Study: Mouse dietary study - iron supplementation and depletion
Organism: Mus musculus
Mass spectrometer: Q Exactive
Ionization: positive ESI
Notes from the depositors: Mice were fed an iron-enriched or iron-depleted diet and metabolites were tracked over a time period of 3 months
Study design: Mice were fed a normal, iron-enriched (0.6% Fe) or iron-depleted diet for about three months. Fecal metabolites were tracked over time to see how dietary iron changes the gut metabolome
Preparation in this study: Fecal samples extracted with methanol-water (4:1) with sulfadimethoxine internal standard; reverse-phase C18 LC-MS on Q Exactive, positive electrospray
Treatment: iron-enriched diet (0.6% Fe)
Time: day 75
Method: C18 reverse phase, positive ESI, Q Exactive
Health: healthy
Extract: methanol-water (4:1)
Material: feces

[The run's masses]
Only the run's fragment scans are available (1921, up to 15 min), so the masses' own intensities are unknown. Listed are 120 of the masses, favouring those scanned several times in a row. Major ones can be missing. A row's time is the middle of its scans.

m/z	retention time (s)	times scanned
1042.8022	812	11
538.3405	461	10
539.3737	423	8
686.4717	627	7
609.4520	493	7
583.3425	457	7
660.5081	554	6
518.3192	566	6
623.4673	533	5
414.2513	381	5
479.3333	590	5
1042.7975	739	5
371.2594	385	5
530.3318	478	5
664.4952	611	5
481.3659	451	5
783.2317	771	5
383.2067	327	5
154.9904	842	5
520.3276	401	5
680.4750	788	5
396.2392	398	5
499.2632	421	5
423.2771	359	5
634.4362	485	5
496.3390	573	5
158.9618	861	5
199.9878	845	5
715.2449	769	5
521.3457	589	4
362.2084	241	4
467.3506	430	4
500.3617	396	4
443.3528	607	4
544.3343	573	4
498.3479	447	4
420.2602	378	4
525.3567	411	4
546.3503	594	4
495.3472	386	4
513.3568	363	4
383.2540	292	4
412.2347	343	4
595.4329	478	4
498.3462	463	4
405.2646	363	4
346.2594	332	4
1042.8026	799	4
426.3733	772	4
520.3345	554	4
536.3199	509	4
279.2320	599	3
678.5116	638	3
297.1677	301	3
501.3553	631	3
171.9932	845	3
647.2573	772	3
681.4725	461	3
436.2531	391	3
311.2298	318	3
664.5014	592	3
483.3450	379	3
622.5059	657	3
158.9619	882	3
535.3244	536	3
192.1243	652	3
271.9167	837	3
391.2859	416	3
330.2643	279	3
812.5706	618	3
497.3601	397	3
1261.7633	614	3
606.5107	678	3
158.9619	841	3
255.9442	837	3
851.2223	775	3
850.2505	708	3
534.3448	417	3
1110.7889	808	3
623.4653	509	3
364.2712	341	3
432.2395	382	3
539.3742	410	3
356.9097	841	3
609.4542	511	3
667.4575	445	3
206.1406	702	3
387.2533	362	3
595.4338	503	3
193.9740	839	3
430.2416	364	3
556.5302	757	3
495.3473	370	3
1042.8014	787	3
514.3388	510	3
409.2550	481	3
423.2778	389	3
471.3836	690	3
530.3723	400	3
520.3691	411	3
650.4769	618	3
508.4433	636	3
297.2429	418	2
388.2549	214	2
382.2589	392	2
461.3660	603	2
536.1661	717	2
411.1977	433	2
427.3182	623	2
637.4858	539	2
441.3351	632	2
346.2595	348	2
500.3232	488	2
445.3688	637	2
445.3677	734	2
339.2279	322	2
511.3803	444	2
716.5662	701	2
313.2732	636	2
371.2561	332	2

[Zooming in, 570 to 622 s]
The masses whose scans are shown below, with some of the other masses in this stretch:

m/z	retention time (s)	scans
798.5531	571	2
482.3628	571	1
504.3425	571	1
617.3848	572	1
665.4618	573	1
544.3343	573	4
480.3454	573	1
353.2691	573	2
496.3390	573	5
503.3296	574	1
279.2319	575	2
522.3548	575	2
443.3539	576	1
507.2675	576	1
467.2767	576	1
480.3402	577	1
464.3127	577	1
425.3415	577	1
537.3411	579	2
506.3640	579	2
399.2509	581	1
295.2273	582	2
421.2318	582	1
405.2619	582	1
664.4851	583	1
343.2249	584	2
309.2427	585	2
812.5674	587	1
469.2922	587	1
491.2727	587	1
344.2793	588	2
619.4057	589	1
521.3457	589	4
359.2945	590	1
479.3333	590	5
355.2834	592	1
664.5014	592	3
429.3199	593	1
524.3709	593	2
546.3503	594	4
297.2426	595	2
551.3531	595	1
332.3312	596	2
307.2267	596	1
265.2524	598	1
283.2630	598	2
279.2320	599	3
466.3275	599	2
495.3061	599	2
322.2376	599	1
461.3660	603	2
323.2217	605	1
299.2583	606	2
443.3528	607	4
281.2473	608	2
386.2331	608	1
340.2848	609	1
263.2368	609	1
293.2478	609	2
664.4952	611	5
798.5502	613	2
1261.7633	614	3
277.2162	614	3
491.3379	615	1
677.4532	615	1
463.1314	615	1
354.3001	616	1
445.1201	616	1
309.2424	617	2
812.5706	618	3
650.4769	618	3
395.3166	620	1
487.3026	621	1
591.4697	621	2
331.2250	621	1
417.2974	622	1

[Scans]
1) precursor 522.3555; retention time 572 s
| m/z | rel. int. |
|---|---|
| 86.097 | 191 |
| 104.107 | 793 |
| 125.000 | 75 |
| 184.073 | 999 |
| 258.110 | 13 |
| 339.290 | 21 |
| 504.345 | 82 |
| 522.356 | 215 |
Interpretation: Fragments are those of a lysophosphatidylcholine. Mass fits LPC 18:1, C26H52NO7P, as [M+H]+.
Peak formulas, by exact mass: 522.356: C26H53NO7P+ precursor; 504.345: C26H51NO6P+; 184.073: C5H15NO4P+; 125.000: C2H6O4P+; 104.107: C5H14NO+; 86.097: C5H12N+

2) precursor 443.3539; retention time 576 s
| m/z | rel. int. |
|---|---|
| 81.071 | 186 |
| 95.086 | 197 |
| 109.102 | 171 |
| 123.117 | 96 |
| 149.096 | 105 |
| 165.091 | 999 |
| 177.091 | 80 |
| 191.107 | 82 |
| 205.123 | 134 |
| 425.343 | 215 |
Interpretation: Composition C29H47O3+; not identified further.
Structure candidates, most likely first: 13'-carboxy-alpha-tocopherol, Cc1c(C)c2c(c(C)c1O)CCC(C)(CCCC(C)CCCC(C)CCCC(C)C(=O)O)O2 as [M+H-H2O]+ (9%); CC(C=O)=CCCC(C)CCCC(C)CCCC1(C)CCc2c(C)c(O)c(C)c(C)c2O1 as [M+H]+ (in silico) (3%); something else (88%)
Peak formulas, by exact mass: 425.343: C29H45O2+; 205.123: C13H17O2+; 191.107: C12H15O2+; 177.091: C11H13O2+; 165.091: C10H13O2+; 149.096: C10H13O+; 123.117: C9H15+; 109.102: C8H13+; 95.086: C7H11+; 81.071: C6H9+

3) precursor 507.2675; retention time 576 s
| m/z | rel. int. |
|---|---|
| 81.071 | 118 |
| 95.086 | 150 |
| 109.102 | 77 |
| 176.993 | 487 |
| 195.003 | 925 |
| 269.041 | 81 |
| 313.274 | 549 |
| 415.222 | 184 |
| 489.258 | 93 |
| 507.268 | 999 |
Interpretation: Lipid LPG 16:0 (C22H45O9P, [M+Na]+); chains and positions are not fixed.
Peak formulas, by exact mass: 507.268: C22H45NaO9P+ precursor; 415.222: C19H37NaO6P+; 313.274: C19H37O3+; 195.003: C3H9NaO6P+; 176.993: C3H7NaO5P+; 109.102: C8H13+; 95.086: C7H11+; 81.071: C6H9+

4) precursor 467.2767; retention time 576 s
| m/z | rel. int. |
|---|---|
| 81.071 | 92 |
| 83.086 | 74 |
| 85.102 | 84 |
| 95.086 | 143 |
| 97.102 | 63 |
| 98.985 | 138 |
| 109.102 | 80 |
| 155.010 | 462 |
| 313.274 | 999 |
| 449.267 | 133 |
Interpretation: Best ion formula, uncertain: C22H44O8P+.
Peak formulas, by exact mass: 449.267: C22H42O7P+; 313.274: C19H37O3+; 155.010: C3H8O5P+; 109.102: C8H13+; 98.985: H4O4P+; 97.102: C7H13+; 95.086: C7H11+; 85.102: C6H13+; 83.086: C6H11+; 81.071: C6H9+

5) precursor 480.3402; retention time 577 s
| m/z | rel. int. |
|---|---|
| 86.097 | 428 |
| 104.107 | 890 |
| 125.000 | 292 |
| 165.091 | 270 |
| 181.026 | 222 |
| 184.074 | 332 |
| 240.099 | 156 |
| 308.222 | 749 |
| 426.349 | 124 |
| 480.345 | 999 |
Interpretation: Fragments with one fitting formula: 104.107 C5H14NO+, 86.097 C5H12N+. Commonly read as 104.107 (choline), though other structures fit. Formula: undetermined. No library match.

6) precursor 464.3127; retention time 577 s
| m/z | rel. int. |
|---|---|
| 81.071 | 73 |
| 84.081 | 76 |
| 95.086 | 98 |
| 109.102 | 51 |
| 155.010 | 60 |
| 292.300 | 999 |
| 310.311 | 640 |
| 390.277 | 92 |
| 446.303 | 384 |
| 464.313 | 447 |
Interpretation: Ion C23H47NO6P+, likely [M+H]+ of C23H46NO6P; structure open. Likely class: Glycerophospholipids.
Structure candidates for C23H46NO6P [M+H]+, most likely first: CCCCCC=CCC=CCCCCCCCCNCCOP(=O)(O)OCC(O)CO (in silico) (13%); something else (87%)
Peak formulas, by exact mass: 464.313: C23H47NO6P+ precursor; 390.277: C20H41NO4P+; 310.311: C20H40NO+; 292.300: C20H38N+; 155.010: C3H8O5P+; 109.102: C8H13+; 95.086: C7H11+; 84.081: C5H10N+; 81.071: C6H9+

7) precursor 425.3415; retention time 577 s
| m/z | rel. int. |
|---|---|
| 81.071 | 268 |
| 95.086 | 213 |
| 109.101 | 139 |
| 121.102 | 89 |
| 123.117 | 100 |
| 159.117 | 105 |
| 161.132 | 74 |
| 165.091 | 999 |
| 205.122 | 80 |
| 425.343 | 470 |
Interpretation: Composition C29H45O2+; not identified further.
Peak formulas, by exact mass: 425.343: C29H45O2+ precursor; 165.091: C10H13O2+; 161.132: C12H17+; 159.117: C12H15+; 123.117: C9H15+; 121.102: C9H13+; 109.101: C8H13+; 95.086: C7H11+; 81.071: C6H9+

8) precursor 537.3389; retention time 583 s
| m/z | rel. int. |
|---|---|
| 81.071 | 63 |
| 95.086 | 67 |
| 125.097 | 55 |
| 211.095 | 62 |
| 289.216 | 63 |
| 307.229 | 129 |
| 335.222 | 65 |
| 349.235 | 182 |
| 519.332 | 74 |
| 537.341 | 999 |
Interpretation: Best ion formula, uncertain: C28H50NaO8+. A better scan would help confirm this.
Peak formulas, by exact mass: 537.341: C28H50NaO8+ precursor; 519.332: C28H48NaO7+; 349.235: C19H34NaO4+; 307.229: C19H31O3+; 289.216: C17H30NaO2+; 211.095: C9H16NaO4+; 125.097: C8H13O+; 95.086: C7H11+; 81.071: C6H9+

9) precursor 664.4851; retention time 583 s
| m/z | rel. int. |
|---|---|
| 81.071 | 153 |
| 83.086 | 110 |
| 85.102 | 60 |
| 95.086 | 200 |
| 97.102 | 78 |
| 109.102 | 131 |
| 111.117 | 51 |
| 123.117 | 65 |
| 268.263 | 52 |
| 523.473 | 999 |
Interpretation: Fragments with one fitting formula: 123.117 C9H15+, 111.117 C8H15+, 109.102 C8H13+, 97.102 C7H13+, 95.086 C7H11+, 85.102 C6H13+, 83.086 C6H11+, 81.071 C6H9+. Formula: undetermined. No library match.

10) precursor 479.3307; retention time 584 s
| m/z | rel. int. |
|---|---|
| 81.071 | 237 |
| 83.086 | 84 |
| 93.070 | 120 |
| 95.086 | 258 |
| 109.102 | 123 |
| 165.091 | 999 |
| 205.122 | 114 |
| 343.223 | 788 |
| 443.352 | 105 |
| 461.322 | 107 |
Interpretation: Mass differences fit H2O to 461.322. Fragments with one fitting formula: 109.102 C8H13+, 95.086 C7H11+, 93.070 C7H9+, 83.086 C6H11+, 81.071 C6H9+. Formula: undetermined. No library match.

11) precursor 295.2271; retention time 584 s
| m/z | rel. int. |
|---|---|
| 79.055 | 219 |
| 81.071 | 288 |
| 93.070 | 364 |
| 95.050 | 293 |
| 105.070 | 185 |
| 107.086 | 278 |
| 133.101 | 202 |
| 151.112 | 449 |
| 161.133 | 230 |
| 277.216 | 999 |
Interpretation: Ion C18H31O3+, likely [M+H]+ of C18H30O3; structure open.
Peak formulas, by exact mass: 277.216: C18H29O2+; 161.133: C12H17+; 151.112: C10H15O+; 133.101: C10H13+; 107.086: C8H11+; 105.070: C8H9+; 95.050: C6H7O+; 93.070: C7H9+; 81.071: C6H9+; 79.055: C6H7+

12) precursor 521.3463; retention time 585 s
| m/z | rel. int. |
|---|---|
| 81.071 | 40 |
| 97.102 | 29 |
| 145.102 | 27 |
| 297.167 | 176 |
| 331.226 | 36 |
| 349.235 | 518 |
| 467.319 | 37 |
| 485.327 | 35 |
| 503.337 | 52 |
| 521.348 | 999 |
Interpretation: Best ion formula, uncertain: C28H50NaO7+.
Peak formulas, by exact mass: 521.348: C28H50NaO7+ precursor; 503.337: C28H48NaO6+; 349.235: C19H34NaO4+; 331.226: C19H32NaO3+; 297.167: C14H26NaO5+; 145.102: C11H13+; 97.102: C7H13+; 81.071: C6H9+

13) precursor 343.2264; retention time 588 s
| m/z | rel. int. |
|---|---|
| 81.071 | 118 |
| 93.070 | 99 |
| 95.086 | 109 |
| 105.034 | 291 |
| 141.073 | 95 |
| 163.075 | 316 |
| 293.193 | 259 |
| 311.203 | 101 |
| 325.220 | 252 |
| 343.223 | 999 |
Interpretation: Fragments with one fitting formula: 95.086 C7H11+, 93.070 C7H9+, 81.071 C6H9+. Formula: undetermined. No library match.

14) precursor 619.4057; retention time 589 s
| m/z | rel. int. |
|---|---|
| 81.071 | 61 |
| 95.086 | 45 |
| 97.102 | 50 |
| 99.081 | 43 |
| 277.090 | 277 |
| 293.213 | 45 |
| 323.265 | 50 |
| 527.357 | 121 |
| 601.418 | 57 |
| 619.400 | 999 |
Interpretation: Fragments with one fitting formula: 99.081 C6H11O+, 97.102 C7H13+, 95.086 C7H11+, 81.071 C6H9+. Formula: undetermined. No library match.

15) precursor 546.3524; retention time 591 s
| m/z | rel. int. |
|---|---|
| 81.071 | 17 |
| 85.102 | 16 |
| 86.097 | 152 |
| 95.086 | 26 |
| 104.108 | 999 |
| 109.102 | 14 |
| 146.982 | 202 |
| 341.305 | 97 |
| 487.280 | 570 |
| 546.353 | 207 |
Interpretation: Ion C26H54NNaO7P+, likely [M+Na]+ of C26H54NO7P; structure open.
Peak formulas, by exact mass: 546.353: C26H54NNaO7P+ precursor; 487.280: C23H45NaO7P+; 341.305: C21H41O3+; 146.982: C2H5NaO4P+; 104.108: C5H14NO+; 86.097: C5H12N+

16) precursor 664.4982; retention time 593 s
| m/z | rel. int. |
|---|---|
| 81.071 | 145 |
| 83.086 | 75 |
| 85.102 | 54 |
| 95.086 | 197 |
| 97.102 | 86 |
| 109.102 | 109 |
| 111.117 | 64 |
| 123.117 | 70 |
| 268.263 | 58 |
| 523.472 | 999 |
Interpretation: Fragments with one fitting formula: 123.117 C9H15+, 111.117 C8H15+, 109.102 C8H13+, 97.102 C7H13+, 95.086 C7H11+, 85.102 C6H13+, 83.086 C6H11+, 81.071 C6H9+. Tentative formulas, best first: C35H70NO10+ 0.44. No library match.

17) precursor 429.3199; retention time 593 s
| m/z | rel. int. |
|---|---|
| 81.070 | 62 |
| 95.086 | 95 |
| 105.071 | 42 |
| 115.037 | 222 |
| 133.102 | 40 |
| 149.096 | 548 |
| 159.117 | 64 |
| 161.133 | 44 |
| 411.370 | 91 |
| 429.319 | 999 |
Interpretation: Best ion formula, uncertain: C22H46NaO6+. A better scan would help confirm this.
Peak formulas, by exact mass: 429.319: C22H46NaO6+ precursor; 161.133: C12H17+; 159.117: C12H15+; 149.096: C10H13O+; 133.102: C10H13+; 115.037: C3H8NaO3+; 105.071: C8H9+; 95.086: C7H11+; 81.070: C6H9+

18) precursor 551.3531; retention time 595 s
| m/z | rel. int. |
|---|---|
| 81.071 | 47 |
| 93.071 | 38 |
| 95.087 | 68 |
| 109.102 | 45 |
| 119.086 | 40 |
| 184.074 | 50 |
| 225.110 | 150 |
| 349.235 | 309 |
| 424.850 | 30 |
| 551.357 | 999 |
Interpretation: Fragments with one fitting formula: 119.086 C9H11+, 109.102 C8H13+, 95.087 C7H11+, 93.071 C7H9+, 81.071 C6H9+. Tentative formulas, best first: C26H51N2O10+ 0.08. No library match.

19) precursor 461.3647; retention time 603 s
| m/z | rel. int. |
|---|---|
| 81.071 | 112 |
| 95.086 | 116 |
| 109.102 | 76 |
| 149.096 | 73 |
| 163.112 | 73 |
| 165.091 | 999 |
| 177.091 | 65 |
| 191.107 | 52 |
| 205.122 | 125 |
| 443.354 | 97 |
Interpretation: [M+H]+ of C29H48O4; a weak lead is 13'-carboxy-alpha-tocopherol, Cc1c(C)c2c(c(C)c1O)CCC(C)(CCCC(C)CCCC(C)CCCC(C)C(=O)O)O2 or something close to it.
Peak formulas, by exact mass: 443.354: C29H47O3+; 205.122: C13H17O2+; 191.107: C12H15O2+; 177.091: C11H13O2+; 165.091: C10H13O2+; 163.112: C11H15O+; 149.096: C10H13O+; 109.102: C8H13+; 95.086: C7H11+; 81.071: C6H9+

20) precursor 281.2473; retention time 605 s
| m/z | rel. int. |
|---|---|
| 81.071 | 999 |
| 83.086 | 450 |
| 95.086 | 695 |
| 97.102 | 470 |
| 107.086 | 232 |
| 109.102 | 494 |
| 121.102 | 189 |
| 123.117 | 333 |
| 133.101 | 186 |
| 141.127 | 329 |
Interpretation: Composition C18H33O2+; not identified further.
Peak formulas, by exact mass: 141.127: C9H17O+; 133.101: C10H13+; 123.117: C9H15+; 121.102: C9H13+; 109.102: C8H13+; 107.086: C8H11+; 97.102: C7H13+; 95.086: C7H11+; 83.086: C6H11+; 81.071: C6H9+

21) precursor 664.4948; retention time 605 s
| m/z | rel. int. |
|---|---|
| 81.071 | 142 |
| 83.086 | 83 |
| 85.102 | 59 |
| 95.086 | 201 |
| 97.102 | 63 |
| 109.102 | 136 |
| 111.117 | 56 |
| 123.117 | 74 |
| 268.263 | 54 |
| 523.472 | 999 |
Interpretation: [M+H]+ of PE 30:0, C35H70NO8P (rule-based lipid annotation). Only the total of carbons and double bonds is known.
Peak formulas, by exact mass: 523.472: C33H63O4+; 123.117: C9H15+; 111.117: C8H15+; 109.102: C8H13+; 97.102: C7H13+; 95.086: C7H11+; 85.102: C6H13+; 83.086: C6H11+; 81.071: C6H9+

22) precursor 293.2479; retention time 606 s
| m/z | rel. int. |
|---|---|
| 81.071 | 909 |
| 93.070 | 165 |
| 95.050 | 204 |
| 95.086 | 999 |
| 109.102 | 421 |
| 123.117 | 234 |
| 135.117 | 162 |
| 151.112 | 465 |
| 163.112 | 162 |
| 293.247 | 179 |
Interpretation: Ion C19H33O2+, likely [M+H]+ of C19H32O2; structure open.
Peak formulas, by exact mass: 293.247: C19H33O2+ precursor; 163.112: C11H15O+; 151.112: C10H15O+; 135.117: C10H15+; 123.117: C9H15+; 109.102: C8H13+; 95.086: C7H11+; 95.050: C6H7O+; 93.070: C7H9+; 81.071: C6H9+

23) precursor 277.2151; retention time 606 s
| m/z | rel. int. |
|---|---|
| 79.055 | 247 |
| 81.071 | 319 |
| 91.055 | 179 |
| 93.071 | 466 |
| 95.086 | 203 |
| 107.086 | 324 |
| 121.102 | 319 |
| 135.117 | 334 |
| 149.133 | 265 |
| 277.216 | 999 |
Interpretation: Composition C18H29O2+; not identified further.
Peak formulas, by exact mass: 277.216: C18H29O2+ precursor; 149.133: C11H17+; 135.117: C10H15+; 121.102: C9H13+; 107.086: C8H11+; 95.086: C7H11+; 93.071: C7H9+; 91.055: C7H7+; 81.071: C6H9+; 79.055: C6H7+

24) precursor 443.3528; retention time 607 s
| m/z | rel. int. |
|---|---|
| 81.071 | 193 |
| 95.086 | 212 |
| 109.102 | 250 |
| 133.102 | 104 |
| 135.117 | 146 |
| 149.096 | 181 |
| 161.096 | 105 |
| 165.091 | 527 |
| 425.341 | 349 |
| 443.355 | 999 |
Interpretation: Composition C29H47O3+; not identified further.
Peak formulas, by exact mass: 443.355: C29H47O3+ precursor; 165.091: C10H13O2+; 161.096: C11H13O+; 149.096: C10H13O+; 135.117: C10H15+; 133.102: C10H13+; 109.102: C8H13+; 95.086: C7H11+; 81.071: C6H9+

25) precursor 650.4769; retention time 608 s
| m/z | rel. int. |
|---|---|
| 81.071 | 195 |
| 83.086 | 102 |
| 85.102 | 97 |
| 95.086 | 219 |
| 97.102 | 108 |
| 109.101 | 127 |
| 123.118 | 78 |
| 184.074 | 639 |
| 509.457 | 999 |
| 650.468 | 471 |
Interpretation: Composition C34H69NO8P+; not identified further.
Peak formulas, by exact mass: 509.457: C32H61O4+; 184.074: C5H15NO4P+; 123.118: C9H15+; 109.101: C8H13+; 97.102: C7H13+; 95.086: C7H11+; 85.102: C6H13+; 83.086: C6H11+; 81.071: C6H9+

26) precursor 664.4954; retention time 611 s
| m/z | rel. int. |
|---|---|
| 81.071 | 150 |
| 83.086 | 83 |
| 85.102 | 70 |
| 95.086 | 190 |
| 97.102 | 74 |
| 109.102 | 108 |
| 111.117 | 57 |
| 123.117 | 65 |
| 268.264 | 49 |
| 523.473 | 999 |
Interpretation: Level 3: PE 30:0 | C35H70NO8P | [M+H]+. Sum composition; the individual chains are not resolved.
Peak formulas, by exact mass: 523.473: C33H63O4+; 268.264: C17H34NO+; 123.117: C9H15+; 111.117: C8H15+; 109.102: C8H13+; 97.102: C7H13+; 95.086: C7H11+; 85.102: C6H13+; 83.086: C6H11+; 81.071: C6H9+

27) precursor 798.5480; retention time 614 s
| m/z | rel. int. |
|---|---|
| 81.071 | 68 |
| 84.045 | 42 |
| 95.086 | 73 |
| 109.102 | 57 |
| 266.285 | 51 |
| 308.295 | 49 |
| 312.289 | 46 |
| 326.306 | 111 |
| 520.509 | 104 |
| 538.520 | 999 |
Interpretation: Probably PI-Cer 34:0;O3, C40H80NO12P, as [M+H]+.
Peak formulas, by exact mass: 538.520: C34H68NO3+; 520.509: C34H66NO2+; 326.306: C20H40NO2+; 266.285: C18H36N+; 109.102: C8H13+; 95.086: C7H11+; 84.045: C4H6NO+; 81.071: C6H9+

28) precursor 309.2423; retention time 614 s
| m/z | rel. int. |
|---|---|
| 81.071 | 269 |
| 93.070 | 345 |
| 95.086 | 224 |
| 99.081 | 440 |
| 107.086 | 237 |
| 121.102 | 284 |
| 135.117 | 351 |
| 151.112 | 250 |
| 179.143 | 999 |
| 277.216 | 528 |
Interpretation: Composition C19H33O3+; not identified further. Likely class: Fatty Acyls.
Peak formulas, by exact mass: 277.216: C18H29O2+; 179.143: C12H19O+; 151.112: C10H15O+; 135.117: C10H15+; 121.102: C9H13+; 107.086: C8H11+; 99.081: C6H11O+; 95.086: C7H11+; 93.070: C7H9+; 81.071: C6H9+

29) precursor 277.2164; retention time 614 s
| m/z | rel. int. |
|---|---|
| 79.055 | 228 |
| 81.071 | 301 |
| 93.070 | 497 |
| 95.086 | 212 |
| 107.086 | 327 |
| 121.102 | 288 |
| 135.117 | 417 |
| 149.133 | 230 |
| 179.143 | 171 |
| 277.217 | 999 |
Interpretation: Composition C18H29O2+; not identified further.
Peak formulas, by exact mass: 277.217: C18H29O2+ precursor; 179.143: C12H19O+; 149.133: C11H17+; 135.117: C10H15+; 121.102: C9H13+; 107.086: C8H11+; 95.086: C7H11+; 93.070: C7H9+; 81.071: C6H9+; 79.055: C6H7+

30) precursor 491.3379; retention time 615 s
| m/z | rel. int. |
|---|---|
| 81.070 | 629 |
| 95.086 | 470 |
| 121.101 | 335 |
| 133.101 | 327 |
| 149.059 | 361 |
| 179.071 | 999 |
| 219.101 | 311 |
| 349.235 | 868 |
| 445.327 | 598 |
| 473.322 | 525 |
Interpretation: Fragments with one fitting formula: 133.101 C10H13+, 121.101 C9H13+, 95.086 C7H11+, 81.070 C6H9+. Formula: undetermined. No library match.

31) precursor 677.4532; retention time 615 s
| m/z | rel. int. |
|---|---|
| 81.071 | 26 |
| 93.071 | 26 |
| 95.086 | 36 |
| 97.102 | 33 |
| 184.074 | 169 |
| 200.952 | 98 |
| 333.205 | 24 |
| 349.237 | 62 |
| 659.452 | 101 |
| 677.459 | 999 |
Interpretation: Fragments with one fitting formula: 95.086 C7H11+, 93.071 C7H9+, 81.071 C6H9+. Formula: undetermined. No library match.

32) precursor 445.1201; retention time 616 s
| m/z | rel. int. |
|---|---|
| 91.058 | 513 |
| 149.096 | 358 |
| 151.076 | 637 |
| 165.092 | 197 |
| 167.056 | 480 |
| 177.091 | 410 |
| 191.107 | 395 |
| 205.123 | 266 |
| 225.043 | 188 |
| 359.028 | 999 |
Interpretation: Best ion formula, uncertain: C20H26KN2O5S+. Likely class: Carboxylic acids and derivatives.
Peak formulas, by exact mass: 225.043: C11H10KN2O+; 205.123: C13H17O2+; 191.107: C12H15O2+; 177.091: C11H13O2+; 165.092: C10H13O2+; 151.076: C9H11O2+; 149.096: C10H13O+; 91.058: C4H11S+

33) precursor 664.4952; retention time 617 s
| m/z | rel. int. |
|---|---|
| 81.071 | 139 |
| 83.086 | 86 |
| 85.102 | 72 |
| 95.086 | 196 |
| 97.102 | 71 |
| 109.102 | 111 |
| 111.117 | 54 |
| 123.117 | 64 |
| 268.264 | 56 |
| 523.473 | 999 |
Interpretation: [M+H]+ of PE 30:0, C35H70NO8P (rule-based lipid annotation).
Peak formulas, by exact mass: 523.473: C33H63O4+; 268.264: C17H34NO+; 123.117: C9H15+; 111.117: C8H15+; 109.102: C8H13+; 97.102: C7H13+; 95.086: C7H11+; 85.102: C6H13+; 83.086: C6H11+; 81.071: C6H9+

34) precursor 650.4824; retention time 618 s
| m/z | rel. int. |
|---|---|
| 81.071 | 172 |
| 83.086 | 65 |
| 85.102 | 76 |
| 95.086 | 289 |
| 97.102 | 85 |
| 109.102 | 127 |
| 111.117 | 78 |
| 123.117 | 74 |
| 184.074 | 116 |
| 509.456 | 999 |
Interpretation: Fragments with one fitting formula: 123.117 C9H15+, 111.117 C8H15+, 109.102 C8H13+, 97.102 C7H13+, 95.086 C7H11+, 85.102 C6H13+, 83.086 C6H11+, 81.071 C6H9+. Tentative formulas, best first: C34H68NO10+ 0.09; C38H68NO5S+ 0.08. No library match.

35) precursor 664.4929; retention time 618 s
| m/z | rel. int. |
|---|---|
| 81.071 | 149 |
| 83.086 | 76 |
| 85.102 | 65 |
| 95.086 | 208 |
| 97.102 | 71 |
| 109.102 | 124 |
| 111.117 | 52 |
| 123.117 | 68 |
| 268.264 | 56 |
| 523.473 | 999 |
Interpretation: phosphatidylethanolamine; PE 30:0; C35H70NO8P; [M+H]+. Sum composition; the individual chains are not resolved.
Peak formulas, by exact mass: 523.473: C33H63O4+; 268.264: C17H34NO+; 123.117: C9H15+; 111.117: C8H15+; 109.102: C8H13+; 97.102: C7H13+; 95.086: C7H11+; 85.102: C6H13+; 83.086: C6H11+; 81.071: C6H9+

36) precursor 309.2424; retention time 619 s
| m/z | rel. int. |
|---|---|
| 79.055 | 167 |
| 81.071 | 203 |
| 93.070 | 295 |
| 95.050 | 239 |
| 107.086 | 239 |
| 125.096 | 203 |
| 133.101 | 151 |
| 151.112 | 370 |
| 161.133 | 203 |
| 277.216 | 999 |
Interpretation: Composition C19H33O3+; not identified further.
Peak formulas, by exact mass: 277.216: C18H29O2+; 161.133: C12H17+; 151.112: C10H15O+; 133.101: C10H13+; 125.096: C8H13O+; 107.086: C8H11+; 95.050: C6H7O+; 93.070: C7H9+; 81.071: C6H9+; 79.055: C6H7+

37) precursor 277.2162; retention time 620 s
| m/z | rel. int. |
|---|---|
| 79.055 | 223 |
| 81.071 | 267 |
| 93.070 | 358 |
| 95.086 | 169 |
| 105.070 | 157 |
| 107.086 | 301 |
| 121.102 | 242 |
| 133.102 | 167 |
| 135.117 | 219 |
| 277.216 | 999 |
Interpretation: Composition C18H29O2+; not identified further.
Peak formulas, by exact mass: 277.216: C18H29O2+ precursor; 135.117: C10H15+; 133.102: C10H13+; 121.102: C9H13+; 107.086: C8H11+; 105.070: C8H9+; 95.086: C7H11+; 93.070: C7H9+; 81.071: C6H9+; 79.055: C6H7+

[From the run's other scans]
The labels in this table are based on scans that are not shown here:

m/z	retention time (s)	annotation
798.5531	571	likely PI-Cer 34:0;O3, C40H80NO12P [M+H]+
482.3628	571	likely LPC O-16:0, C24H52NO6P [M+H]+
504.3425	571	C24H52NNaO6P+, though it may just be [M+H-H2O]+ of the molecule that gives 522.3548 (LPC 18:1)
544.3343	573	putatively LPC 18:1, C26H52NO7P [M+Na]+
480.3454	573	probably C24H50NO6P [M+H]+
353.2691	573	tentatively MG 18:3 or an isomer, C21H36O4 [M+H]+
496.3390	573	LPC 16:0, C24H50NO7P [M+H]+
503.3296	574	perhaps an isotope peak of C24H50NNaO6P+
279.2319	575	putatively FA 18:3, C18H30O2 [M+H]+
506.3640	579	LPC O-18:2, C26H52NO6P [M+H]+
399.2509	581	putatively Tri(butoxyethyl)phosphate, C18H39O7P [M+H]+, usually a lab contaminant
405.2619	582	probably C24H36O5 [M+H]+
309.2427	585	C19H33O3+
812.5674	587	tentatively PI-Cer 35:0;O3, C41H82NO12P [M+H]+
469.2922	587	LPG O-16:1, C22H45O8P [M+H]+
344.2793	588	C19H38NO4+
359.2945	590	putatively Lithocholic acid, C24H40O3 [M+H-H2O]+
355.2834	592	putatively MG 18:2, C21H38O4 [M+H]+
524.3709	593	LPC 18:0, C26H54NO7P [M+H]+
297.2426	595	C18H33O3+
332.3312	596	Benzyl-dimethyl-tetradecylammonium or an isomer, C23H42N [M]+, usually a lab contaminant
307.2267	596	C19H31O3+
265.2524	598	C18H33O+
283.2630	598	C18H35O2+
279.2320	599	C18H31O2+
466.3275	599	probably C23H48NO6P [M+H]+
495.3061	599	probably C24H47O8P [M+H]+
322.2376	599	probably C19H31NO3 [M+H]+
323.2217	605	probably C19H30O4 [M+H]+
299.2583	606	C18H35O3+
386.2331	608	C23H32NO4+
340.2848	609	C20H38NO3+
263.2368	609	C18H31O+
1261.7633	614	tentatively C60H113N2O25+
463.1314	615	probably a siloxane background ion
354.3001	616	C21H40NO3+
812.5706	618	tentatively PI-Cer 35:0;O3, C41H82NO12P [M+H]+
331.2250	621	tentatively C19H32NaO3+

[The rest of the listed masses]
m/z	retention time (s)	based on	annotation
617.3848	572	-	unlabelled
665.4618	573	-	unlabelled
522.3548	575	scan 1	LPC 18:1, C26H52NO7P [M+H]+
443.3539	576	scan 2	C29H47O3+
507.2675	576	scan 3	LPG 16:0, C22H45O9P [M+Na]+
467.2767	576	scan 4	tentatively C22H44O8P+
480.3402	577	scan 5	unlabelled
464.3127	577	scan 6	probably C23H46NO6P [M+H]+
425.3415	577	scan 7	C29H45O2+
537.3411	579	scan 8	tentatively C28H50NaO8+
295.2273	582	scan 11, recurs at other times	probably C18H30O3 [M+H]+ (perhaps background, or a peak's tail)
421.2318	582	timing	probably [M+Na]+ of the molecule that gives 399.2509 (putatively Tri(butoxyethyl)phosphate), usually a lab contaminant
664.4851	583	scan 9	unlabelled
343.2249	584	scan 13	unlabelled
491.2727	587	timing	probably [M+Na]+ of the molecule that gives 469.2922 (LPG O-16:1)
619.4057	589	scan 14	unlabelled
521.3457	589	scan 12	tentatively C28H50NaO7+
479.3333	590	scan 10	unlabelled
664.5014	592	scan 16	unlabelled
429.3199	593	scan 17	tentatively C22H46NaO6+
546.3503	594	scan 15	probably C26H54NO7P [M+Na]+
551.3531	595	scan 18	unlabelled
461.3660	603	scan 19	tentatively 13'-carboxy-alpha-tocopherol or an isomer, C29H48O4 [M+H]+
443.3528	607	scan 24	C29H47O3+
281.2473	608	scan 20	C18H33O2+
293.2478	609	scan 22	probably C19H32O2 [M+H]+
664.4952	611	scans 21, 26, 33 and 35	PE 30:0, C35H70NO8P [M+H]+
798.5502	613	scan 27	likely PI-Cer 34:0;O3, C40H80NO12P [M+H]+
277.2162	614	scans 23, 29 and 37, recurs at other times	C18H29O2+ (perhaps background, or a peak's tail)
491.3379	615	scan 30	unlabelled
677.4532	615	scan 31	unlabelled
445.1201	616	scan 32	tentatively C20H26KN2O5S+
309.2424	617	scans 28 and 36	C19H33O3+
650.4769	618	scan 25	C34H69NO8P+
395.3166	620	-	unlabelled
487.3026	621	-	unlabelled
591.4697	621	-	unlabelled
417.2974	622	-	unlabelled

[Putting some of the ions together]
- At 581 s, 2 masses probably come from one molecule, putatively Tri(butoxyethyl)phosphate (C18H39O7P), usually a lab contaminant: 399.2509 [M+H]+ and 421.2318 [M+Na]+.
- At 587 s, 2 masses probably come from one molecule, LPG O-16:1 (C22H45O8P): 469.2922 [M+H]+ and 491.2727 [M+Na]+.